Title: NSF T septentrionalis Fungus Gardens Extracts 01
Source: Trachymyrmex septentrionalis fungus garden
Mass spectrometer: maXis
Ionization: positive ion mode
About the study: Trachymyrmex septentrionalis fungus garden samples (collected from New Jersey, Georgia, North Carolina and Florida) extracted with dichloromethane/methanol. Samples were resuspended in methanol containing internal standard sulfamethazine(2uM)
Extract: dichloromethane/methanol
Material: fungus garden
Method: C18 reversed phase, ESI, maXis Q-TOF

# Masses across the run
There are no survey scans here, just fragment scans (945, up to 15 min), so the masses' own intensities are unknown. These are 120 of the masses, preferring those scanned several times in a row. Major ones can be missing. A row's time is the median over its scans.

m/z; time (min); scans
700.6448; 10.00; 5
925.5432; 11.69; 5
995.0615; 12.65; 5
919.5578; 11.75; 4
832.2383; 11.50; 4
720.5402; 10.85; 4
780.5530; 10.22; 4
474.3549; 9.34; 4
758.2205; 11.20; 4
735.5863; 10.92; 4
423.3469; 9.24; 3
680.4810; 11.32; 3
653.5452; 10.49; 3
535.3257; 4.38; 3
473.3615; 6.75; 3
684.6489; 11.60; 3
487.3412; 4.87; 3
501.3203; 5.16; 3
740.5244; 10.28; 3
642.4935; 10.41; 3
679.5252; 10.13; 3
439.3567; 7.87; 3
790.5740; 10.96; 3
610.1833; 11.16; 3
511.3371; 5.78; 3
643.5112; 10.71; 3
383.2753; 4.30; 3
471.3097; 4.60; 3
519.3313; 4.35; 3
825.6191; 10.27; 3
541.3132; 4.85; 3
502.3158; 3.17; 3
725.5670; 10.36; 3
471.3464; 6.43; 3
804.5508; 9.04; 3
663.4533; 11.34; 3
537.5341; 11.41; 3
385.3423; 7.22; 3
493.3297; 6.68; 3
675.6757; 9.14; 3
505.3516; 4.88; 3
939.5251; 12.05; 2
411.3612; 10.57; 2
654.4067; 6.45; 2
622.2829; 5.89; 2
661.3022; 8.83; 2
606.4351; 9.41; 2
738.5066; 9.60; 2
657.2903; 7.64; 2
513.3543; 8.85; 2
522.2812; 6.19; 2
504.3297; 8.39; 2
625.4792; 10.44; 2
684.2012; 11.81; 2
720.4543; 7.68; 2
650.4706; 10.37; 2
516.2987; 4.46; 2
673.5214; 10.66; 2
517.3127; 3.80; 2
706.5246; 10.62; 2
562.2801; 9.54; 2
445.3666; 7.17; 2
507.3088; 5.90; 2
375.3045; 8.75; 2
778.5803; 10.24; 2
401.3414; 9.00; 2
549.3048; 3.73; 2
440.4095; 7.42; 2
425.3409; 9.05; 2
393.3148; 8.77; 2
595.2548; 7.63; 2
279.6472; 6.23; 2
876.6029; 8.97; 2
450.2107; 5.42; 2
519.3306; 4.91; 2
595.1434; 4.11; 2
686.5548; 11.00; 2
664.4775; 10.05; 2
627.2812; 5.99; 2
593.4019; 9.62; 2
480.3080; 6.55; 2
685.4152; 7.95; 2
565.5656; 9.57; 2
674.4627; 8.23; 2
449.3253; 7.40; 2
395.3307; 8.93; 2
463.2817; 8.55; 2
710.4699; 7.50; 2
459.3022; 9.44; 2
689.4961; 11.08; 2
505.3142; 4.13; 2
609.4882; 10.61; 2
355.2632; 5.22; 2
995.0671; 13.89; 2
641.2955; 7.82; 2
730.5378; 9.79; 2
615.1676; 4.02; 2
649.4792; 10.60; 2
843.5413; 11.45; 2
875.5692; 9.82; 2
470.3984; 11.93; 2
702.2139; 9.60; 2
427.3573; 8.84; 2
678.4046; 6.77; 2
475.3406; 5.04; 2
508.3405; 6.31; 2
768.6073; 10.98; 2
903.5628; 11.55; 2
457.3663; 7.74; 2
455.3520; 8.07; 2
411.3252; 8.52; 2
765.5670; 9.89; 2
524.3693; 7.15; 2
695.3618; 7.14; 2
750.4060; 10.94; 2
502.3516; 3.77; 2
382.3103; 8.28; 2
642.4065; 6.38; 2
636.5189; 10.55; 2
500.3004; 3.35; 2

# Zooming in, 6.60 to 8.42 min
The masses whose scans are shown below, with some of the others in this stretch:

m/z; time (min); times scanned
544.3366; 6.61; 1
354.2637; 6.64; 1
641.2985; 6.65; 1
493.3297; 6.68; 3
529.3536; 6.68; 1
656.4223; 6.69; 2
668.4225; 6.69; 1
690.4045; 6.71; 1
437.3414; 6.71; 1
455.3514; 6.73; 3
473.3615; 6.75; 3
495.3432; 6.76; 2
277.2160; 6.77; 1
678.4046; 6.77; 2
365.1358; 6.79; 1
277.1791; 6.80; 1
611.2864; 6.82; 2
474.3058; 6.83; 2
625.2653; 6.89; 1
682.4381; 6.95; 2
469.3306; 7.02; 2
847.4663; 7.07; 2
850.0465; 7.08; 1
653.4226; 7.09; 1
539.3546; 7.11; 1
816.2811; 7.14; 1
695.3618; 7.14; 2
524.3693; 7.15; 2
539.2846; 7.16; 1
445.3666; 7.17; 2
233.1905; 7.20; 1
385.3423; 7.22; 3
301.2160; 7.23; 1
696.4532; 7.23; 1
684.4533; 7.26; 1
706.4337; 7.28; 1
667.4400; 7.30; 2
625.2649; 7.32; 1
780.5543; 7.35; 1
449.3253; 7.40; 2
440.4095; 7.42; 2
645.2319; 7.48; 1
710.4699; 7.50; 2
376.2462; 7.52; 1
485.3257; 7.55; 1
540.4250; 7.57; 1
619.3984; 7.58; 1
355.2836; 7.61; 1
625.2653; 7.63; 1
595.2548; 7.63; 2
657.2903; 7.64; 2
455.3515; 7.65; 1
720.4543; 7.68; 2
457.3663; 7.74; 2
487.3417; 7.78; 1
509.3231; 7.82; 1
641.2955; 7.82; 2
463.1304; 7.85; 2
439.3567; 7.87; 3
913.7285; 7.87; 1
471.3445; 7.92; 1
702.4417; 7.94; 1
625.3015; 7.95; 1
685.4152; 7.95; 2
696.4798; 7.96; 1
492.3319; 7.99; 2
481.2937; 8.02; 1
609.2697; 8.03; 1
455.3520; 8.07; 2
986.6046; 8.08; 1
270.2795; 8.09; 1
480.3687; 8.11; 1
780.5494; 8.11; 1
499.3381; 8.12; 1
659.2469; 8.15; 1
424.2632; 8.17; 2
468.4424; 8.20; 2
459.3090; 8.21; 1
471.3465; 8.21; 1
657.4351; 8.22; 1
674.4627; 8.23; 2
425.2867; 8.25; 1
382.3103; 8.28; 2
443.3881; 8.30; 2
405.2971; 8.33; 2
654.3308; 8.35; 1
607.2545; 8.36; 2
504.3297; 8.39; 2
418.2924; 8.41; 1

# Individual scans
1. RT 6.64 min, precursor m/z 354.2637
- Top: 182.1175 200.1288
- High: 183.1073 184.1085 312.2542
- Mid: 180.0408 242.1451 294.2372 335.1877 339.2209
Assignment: The ion is C20H36NO4+.
Peak formulas, by exact mass: 182.1175 = C10H16NO2+; 200.1288 = C10H18NO3+; 312.2542 = C18H34NO3+

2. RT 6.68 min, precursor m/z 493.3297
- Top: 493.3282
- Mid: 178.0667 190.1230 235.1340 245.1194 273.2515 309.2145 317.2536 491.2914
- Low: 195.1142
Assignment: Tentative composition C30H46NaO4+. A better scan would help confirm this.

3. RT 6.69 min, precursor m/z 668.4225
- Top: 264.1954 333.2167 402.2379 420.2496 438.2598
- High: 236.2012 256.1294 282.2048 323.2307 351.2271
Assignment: [M+H]+ of C33H57N5O9; a weak lead is Stephensiolide F, CCCCCCC=CCCCC(=O)NC1C(=O)NC(CO)C(=O)NC(CO)C(=O)NC(C(C)C)C(=O)NC(C(C)CC)C(=O)OC1C or something close to it. Likely class: Peptidomimetics.
Structure candidates for C33H57N5O9 [M+H]+, most likely first: Stephensiolide F, CCCCCCC=CCCCC(=O)NC1C(=O)NC(CO)C(=O)NC(CO)C(=O)NC(C(C)C)C(=O)NC(C(C)CC)C(=O)OC1C 27%; not listed 73%
Peak formulas, by exact mass: 236.2012 = C15H26NO+; 256.1294 = C11H18N3O4+; 264.1954 = C16H26NO2+; 333.2167 = C19H29N2O3+; 351.2271 = C19H31N2O4+; 402.2379 = C22H32N3O4+; 420.2496 = C22H34N3O5+; 438.2598 = C22H36N3O6+

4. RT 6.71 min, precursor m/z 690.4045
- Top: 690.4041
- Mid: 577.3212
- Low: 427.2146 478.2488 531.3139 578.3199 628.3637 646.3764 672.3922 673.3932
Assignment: Comes out with scan 3, and together they fit one molecule, C33H57N5O9, as [M+H]+ there and [M+Na]+ here. So this ion is probably C33H57N5NaO9+.
Structure candidates for C33H57N5O9 [M+Na]+, most likely first: Stephensiolide F, CCCCCCC=CCCCC(=O)NC1C(=O)NC(CO)C(=O)NC(CO)C(=O)NC(C(C)C)C(=O)NC(C(C)CC)C(=O)OC1C 29%; not listed 71%
Peak formulas, by exact mass: 427.2146 = C17H32N4NaO7+; 531.3139 = C26H44N4NaO6+; 646.3764 = C31H53N5NaO8+; 672.3922 = C33H55N5NaO8+; 690.4041 = C33H57N5NaO9+ (precursor)

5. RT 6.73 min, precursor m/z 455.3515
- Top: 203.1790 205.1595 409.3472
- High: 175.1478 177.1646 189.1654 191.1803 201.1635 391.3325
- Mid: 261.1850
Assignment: The ion is C30H47O3+.
Peak formulas, by exact mass: 175.1478 = C13H19+; 177.1646 = C13H21+; 201.1635 = C15H21+; 203.1790 = C15H23+; 261.1850 = C17H25O2+; 409.3472 = C29H45O+

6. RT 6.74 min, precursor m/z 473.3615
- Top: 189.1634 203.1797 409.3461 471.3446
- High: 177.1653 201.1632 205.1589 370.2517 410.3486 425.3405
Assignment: [M+H]+ of C30H48O4; a weak lead is Maslinic acid, CC1(C)CCC2(C(=O)O)CCC3(C)C(=CCC4C5(C)CC(O)C(O)C(C)(C)C5CCC43C)C2C1 or something close to it. Likely class: Prenol lipids.
Peak formulas, by exact mass: 189.1634 = C14H21+; 201.1632 = C15H21+; 203.1797 = C15H23+; 205.1589 = C14H21O+; 370.2517 = C24H34O3+•; 409.3461 = C29H45O+; 425.3405 = C29H45O2+

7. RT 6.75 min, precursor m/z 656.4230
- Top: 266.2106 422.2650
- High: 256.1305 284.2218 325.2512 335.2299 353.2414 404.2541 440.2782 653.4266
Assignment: [M+H]+ of C32H57N5O9; a weak lead is Stephensiolide G, CCCCCCCCCCCC(=O)NC1C(=O)NC(CO)C(=O)NC(CO)C(=O)NC(C(C)C)C(=O)NC(C(C)C)C(=O)OC1C or something close to it.
Structure candidates for C32H57N5O9 [M+H]+, most likely first: Stephensiolide G, CCCCCCCCCCCC(=O)NC1C(=O)NC(CO)C(=O)NC(CO)C(=O)NC(C(C)C)C(=O)NC(C(C)C)C(=O)OC1C 18%; not listed 82%
Peak formulas, by exact mass: 266.2106 = C16H28NO2+; 284.2218 = C16H30NO3+; 325.2512 = C23H33O+; 404.2541 = C22H34N3O4+; 422.2650 = C22H36N3O5+; 440.2782 = C24H40O7+•

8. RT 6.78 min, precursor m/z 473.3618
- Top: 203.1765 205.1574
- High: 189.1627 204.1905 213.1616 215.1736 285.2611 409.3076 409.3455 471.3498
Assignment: The ion is C30H49O4+. Much of the strong signal is not assigned to this ion.

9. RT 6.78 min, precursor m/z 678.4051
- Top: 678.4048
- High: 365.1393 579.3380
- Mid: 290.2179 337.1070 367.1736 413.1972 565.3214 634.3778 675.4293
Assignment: Likely formula C32H57N5O9 ([M+Na]+, ion C32H57N5NaO9+). Likely class: Peptidomimetics. Another ion of the same compound would help confirm this.
Peak formulas, by exact mass: 290.2179 = C12H28N5O3+; 678.4048 = C32H57N5NaO9+ (precursor)

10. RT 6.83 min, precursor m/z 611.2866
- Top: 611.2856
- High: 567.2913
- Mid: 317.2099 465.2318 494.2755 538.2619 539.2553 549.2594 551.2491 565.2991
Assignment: Tentative composition C35H39N4O6+. A better scan would help confirm this.

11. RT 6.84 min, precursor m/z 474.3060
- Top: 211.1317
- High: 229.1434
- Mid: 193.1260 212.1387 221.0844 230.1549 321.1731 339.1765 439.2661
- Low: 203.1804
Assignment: The ion is C24H44NO8+. A better scan would help confirm this.
Peak formulas, by exact mass: 211.1317 = C12H19O3+; 229.1434 = C12H21O4+

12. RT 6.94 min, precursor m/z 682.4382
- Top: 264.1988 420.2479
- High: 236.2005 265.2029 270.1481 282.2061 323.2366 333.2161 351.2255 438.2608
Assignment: Likely formula C34H59N5O9 ([M+H]+, ion C34H60N5O9+). A better scan would help confirm this.
Peak formulas, by exact mass: 236.2005 = C15H26NO+; 270.1481 = C17H20NO2+; 282.2061 = C16H28NO3+; 323.2366 = C23H31O+; 333.2161 = C19H29N2O3+; 420.2479 = C22H34N3O5+

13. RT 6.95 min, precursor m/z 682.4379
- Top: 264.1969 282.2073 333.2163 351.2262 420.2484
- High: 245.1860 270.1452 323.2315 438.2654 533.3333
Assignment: Likely formula C34H59N5O9 ([M+H]+, ion C34H60N5O9+). Likely class: Peptidomimetics.
Structure candidates for C34H59N5O9 [M+H]+, most likely first: CCCCCCC=CCCCC(=O)NC1C(=O)NC(CO)C(=O)NC(CO)C(=O)NC(C(C)CC)C(=O)NC(C(C)CC)C(=O)OC1C (in silico) 10%; not listed 90%
Peak formulas, by exact mass: 245.1860 = C12H25N2O3+; 270.1452 = C12H20N3O4+; 282.2073 = C16H28NO3+; 333.2163 = C19H29N2O3+; 420.2484 = C22H34N3O5+; 533.3333 = C28H45N4O6+

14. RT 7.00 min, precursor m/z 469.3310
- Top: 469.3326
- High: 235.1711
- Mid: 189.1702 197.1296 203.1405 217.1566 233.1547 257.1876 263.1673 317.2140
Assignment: The ion is C30H45O4+. A better scan would help confirm this.

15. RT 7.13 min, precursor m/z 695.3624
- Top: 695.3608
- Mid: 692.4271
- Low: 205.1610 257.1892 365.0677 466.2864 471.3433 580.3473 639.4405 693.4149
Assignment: Tentative composition C34H56NaO13+. Another ion of the same compound would help confirm this.

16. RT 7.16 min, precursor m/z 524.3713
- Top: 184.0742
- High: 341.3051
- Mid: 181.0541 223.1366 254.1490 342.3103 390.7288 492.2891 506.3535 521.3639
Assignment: The ion is C26H55NO7P+.

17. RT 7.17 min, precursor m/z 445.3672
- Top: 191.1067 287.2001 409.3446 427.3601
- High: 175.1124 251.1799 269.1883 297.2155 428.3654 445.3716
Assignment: Likely formula C29H48O3 ([M+H]+, ion C29H49O3+).

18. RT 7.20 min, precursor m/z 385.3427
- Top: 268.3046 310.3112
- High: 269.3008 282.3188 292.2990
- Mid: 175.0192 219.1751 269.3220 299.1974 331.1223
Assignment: Tentative composition C22H45N2O3+. Much of the strong signal is not assigned to this ion.

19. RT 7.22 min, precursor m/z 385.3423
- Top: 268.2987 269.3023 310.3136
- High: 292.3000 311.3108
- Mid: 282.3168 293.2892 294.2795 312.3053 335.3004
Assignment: Tentative composition C22H45N2O3+. A better scan would help confirm this.

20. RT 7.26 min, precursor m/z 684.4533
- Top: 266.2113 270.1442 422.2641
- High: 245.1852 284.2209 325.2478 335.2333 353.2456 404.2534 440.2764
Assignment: Likely formula C34H61N5O9 ([M+H]+, ion C34H62N5O9+).
Peak formulas, by exact mass: 245.1852 = C12H25N2O3+; 266.2113 = C16H28NO2+; 270.1442 = C12H20N3O4+; 284.2209 = C16H30NO3+; 325.2478 = C18H33N2O3+; 335.2333 = C19H31N2O3+; 404.2534 = C22H34N3O4+; 422.2641 = C22H36N3O5+

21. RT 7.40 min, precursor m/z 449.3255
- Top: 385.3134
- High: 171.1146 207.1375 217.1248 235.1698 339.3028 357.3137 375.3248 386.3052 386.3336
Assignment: Tentative composition C27H45O5+.

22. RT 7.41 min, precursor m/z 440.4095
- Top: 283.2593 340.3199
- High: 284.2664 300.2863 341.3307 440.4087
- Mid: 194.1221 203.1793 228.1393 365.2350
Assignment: Tentative composition C27H54NO3+.

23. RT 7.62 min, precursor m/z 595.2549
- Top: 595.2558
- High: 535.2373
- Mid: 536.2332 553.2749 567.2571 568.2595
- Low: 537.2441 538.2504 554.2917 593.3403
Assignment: Tentative composition C34H35N4O6+.

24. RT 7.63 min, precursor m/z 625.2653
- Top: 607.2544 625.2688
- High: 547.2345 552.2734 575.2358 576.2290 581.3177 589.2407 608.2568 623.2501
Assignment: Tentative composition C35H37N4O7+.

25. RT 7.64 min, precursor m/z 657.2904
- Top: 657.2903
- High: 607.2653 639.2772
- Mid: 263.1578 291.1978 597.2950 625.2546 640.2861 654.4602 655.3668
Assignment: Tentative composition C36H41N4O8+.

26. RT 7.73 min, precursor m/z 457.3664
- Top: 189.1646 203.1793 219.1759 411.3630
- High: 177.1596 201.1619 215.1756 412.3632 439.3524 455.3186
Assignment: The ion is C30H49O3+.

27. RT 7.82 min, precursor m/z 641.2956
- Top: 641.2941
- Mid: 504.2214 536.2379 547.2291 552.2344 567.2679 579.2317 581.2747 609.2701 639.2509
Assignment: Precursor loses CH4O to 609.2701, C2H4O2 to 581.2747.

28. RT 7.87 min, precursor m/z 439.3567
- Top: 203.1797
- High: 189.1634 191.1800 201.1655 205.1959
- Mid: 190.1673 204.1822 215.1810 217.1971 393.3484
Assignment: The ion is C30H47O2+. A better scan would help confirm this.
Peak formulas, by exact mass: 189.1634 = C14H21+; 191.1800 = C14H23+; 203.1797 = C15H23+

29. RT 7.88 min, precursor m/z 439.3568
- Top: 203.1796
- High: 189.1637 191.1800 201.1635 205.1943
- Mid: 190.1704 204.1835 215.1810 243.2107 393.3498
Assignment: The ion is C30H47O2+. Likely class: Prenol lipids.
Peak formulas, by exact mass: 189.1637 = C14H21+; 190.1704 = C14H22+•; 191.1800 = C14H23+; 201.1635 = C15H21+; 203.1796 = C15H23+; 205.1943 = C15H25+; 243.2107 = C18H27+; 393.3498 = C29H45+

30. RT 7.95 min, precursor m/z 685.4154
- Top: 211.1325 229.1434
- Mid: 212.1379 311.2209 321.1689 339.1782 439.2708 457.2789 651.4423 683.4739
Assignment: Tentative composition C36H61O12+. A better scan would help confirm this.
Peak formulas, by exact mass: 211.1325 = C12H19O3+; 229.1434 = C12H21O4+; 311.2209 = C18H31O4+; 321.1689 = C18H25O5+; 457.2789 = C24H41O8+

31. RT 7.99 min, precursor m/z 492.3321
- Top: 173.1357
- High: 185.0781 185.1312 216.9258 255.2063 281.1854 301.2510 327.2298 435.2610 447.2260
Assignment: Tentative composition C28H46NO6+. A better scan would help confirm this. Much of the strong signal is not assigned to this ion.

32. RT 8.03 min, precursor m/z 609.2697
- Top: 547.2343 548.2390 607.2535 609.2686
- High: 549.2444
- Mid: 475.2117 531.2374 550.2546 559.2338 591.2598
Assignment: Tentative composition C35H37N4O6+. A better scan would help confirm this.
Peak formulas, by exact mass: 531.2374 = C33H31N4O3+; 547.2343 = C33H31N4O4+; 548.2390 = C33H32N4O4+•; 550.2546 = C33H34N4O4+•; 559.2338 = C34H31N4O4+; 591.2598 = C35H35N4O5+; 609.2686 = C35H37N4O6+ (precursor)

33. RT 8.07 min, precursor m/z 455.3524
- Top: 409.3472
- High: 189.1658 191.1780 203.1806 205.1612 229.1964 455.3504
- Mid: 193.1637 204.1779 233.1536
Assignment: Likely formula C30H46O3 ([M+H]+, ion C30H47O3+).

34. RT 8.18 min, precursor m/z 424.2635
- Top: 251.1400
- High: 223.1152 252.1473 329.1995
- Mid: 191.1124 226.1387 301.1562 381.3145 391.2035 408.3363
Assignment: The ion is C30H34NO+. A better scan would help confirm this. Much of the strong signal is not assigned to this ion.

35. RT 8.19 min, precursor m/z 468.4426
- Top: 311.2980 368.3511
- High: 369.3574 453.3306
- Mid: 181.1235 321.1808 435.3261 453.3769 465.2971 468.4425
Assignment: The ion is C29H58NO3+. A better scan would help confirm this.

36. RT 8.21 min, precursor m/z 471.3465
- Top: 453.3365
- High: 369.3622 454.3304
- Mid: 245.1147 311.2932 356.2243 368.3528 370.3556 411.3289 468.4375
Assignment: Likely formula C30H46O4 ([M+H]+, ion C30H47O4+).

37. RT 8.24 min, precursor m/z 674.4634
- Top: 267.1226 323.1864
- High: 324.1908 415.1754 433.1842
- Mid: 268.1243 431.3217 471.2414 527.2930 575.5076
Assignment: Likely CC(C)(C)c1cc(CCC(=O)OCC(CO)(CO)COC(=O)CCc2cc(C(C)(C)C)c(O)c(C(C)(C)C)c2)cc(C(C)(C)C)c1O (C39H60O8, [M+NH4]+). A better scan would help confirm this.
Structure candidates for C39H60O8 [M+NH4]+, most likely first: CC(C)(C)c1cc(CCC(=O)OCC(CO)(CO)COC(=O)CCc2cc(C(C)(C)C)c(O)c(C(C)(C)C)c2)cc(C(C)(C)C)c1O 73%; not listed 27%
Peak formulas, by exact mass: 267.1226 = C14H19O5+; 323.1864 = C18H27O5+; 433.1842 = C23H29O8+

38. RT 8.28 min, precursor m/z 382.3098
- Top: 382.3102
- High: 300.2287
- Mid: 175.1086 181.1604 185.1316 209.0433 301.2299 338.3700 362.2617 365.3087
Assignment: Tentative composition C26H40NO+. A better scan would help confirm this.

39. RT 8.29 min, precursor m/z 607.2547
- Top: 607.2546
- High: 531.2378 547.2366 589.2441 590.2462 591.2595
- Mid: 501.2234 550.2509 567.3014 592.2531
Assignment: Likely formula C35H34N4O6 ([M+H]+, ion C35H35N4O6+).

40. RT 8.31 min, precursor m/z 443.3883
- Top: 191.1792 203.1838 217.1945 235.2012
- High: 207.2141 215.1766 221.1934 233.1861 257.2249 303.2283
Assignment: The ion is C30H51O2+. Much of the strong signal is not assigned to this ion.

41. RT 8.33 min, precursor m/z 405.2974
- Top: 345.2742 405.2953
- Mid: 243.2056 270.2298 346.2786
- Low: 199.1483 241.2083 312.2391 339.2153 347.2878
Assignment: Tentative composition C23H42NaO4+.

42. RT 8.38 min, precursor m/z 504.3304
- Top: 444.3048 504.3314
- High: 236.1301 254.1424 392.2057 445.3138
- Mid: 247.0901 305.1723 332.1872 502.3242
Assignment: The ion is C27H47NNaO6+. A better scan would help confirm this.

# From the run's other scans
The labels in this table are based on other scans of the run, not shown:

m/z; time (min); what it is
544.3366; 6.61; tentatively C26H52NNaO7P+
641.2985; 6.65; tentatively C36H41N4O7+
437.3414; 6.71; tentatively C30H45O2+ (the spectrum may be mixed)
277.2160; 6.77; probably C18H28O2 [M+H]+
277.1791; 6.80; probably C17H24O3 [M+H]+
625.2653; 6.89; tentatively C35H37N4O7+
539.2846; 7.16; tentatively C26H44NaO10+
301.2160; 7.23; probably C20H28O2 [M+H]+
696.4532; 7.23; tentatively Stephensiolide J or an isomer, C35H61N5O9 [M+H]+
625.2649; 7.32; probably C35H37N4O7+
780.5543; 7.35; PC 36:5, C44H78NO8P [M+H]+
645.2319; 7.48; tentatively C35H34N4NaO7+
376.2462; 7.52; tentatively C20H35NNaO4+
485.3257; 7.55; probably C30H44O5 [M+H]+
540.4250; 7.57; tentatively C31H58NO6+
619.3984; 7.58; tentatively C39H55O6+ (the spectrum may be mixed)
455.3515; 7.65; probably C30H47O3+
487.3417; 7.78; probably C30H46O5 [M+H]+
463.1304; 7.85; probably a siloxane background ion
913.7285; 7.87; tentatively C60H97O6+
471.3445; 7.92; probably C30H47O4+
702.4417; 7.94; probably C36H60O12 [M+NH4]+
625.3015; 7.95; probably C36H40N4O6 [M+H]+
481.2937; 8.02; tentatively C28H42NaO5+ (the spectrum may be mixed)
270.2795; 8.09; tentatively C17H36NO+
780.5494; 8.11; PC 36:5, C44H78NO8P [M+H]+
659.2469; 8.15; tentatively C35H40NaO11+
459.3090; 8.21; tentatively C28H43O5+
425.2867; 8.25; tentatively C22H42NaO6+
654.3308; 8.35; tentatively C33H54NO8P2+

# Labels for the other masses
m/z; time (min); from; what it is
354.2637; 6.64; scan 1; C20H36NO4+
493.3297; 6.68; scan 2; tentatively C30H46NaO4+
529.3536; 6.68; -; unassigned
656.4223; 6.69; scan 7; tentatively Stephensiolide G or an isomer, C32H57N5O9 [M+H]+
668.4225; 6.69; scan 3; tentatively Stephensiolide F or an isomer, C33H57N5O9 [M+H]+
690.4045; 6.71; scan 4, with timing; probably [M+Na]+ of the molecule that gives 668.4225 (tentatively Stephensiolide F or an isomer)
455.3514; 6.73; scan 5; C30H47O3+
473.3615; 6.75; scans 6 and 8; tentatively Maslinic acid or an isomer, C30H48O4 [M+H]+
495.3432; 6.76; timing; probably [M+Na]+ of the molecule that gives 473.3615 (tentatively Maslinic acid or an isomer)
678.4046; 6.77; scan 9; probably C32H57N5O9 [M+Na]+
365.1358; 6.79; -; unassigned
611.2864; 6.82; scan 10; tentatively C35H39N4O6+
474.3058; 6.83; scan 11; probably C24H44NO8+
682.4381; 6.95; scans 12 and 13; probably C34H59N5O9 [M+H]+
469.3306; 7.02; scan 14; probably C30H45O4+
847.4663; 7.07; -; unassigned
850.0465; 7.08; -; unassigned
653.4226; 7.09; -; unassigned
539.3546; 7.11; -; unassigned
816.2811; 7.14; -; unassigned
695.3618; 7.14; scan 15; tentatively C34H56NaO13+
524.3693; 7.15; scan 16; probably C26H55NO7P+
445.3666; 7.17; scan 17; probably C29H48O3 [M+H]+
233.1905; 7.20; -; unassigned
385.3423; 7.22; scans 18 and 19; tentatively C22H45N2O3+ (the spectrum may be mixed)
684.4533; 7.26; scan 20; probably C34H61N5O9 [M+H]+
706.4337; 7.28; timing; probably [M+Na]+ of the molecule that gives 684.4533 (C34H61N5O9)
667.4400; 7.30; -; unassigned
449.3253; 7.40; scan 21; tentatively C27H45O5+
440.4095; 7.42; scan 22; tentatively C27H54NO3+
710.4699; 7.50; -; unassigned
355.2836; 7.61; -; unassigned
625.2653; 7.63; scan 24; tentatively C35H37N4O7+
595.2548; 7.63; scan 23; tentatively C34H35N4O6+
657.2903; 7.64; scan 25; tentatively C36H41N4O8+
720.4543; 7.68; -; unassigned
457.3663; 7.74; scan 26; probably C30H49O3+
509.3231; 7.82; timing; probably [M+Na]+ of the molecule that gives 487.3417 (C30H46O5)
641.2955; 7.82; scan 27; unassigned
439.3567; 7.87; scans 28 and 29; probably C30H47O2+
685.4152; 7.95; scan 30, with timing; probably [M+H]+ of the molecule that gives 702.4417 (C36H60O12)
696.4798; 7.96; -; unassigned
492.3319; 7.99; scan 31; tentatively C28H46NO6+ (the spectrum may be mixed)
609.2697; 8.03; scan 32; tentatively C35H37N4O6+
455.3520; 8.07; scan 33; probably C30H46O3 [M+H]+
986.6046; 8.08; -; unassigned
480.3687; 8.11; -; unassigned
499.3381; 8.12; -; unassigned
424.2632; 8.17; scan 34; probably C30H34NO+ (the spectrum may be mixed)
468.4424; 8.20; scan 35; probably C29H58NO3+
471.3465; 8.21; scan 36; probably C30H46O4 [M+H]+
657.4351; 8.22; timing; probably [M+H]+ of the molecule that gives 674.4627 (C39H60O8), usually a lab contaminant
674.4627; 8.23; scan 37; likely CC(C)(C)c1cc(CCC(=O)OCC(CO)(CO)COC(=O)CCc2cc(C(C)(C)C)c(O)c(C(C)(C)C)c2)cc(C(C)(C)C)c1O, C39H60O8 [M+NH4]+, usually a lab contaminant
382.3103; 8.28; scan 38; tentatively C26H40NO+
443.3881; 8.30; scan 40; probably C30H51O2+ (the spectrum may be mixed)
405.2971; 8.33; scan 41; tentatively C23H42NaO4+
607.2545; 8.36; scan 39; probably C35H34N4O6 [M+H]+
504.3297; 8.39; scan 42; probably C27H47NNaO6+
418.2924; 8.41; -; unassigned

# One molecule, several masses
- At 6.69 min, 2 masses probably come from one molecule, tentatively Stephensiolide F or an isomer (C33H57N5O9): 668.4225 [M+H]+ and 690.4045 [M+Na]+.
- At 6.75 min, 2 masses probably come from one molecule, tentatively Maslinic acid or an isomer (C30H48O4): 473.3615 [M+H]+ and 495.3432 [M+Na]+.
- At 7.26 min, 2 masses probably come from one molecule, C34H61N5O9: 684.4533 [M+H]+ and 706.4337 [M+Na]+.
- At 7.78 min, 2 masses probably come from one molecule, C30H46O5: 487.3417 [M+H]+ and 509.3231 [M+Na]+.
- At 7.94 min, 2 masses probably come from one molecule, C36H60O12: 702.4417 [M+NH4]+ and 685.4152 [M+H]+.
- At 8.23 min, 2 masses probably come from one molecule, likely CC(C)(C)c1cc(CCC(=O)OCC(CO)(CO)COC(=O)CCc2cc(C(C)(C)C)c(O)c(C(C)(C)C)c2)cc(C(C)(C)C)c1O (C39H60O8), usually a lab contaminant: 674.4627 [M+NH4]+ and 657.4351 [M+H]+.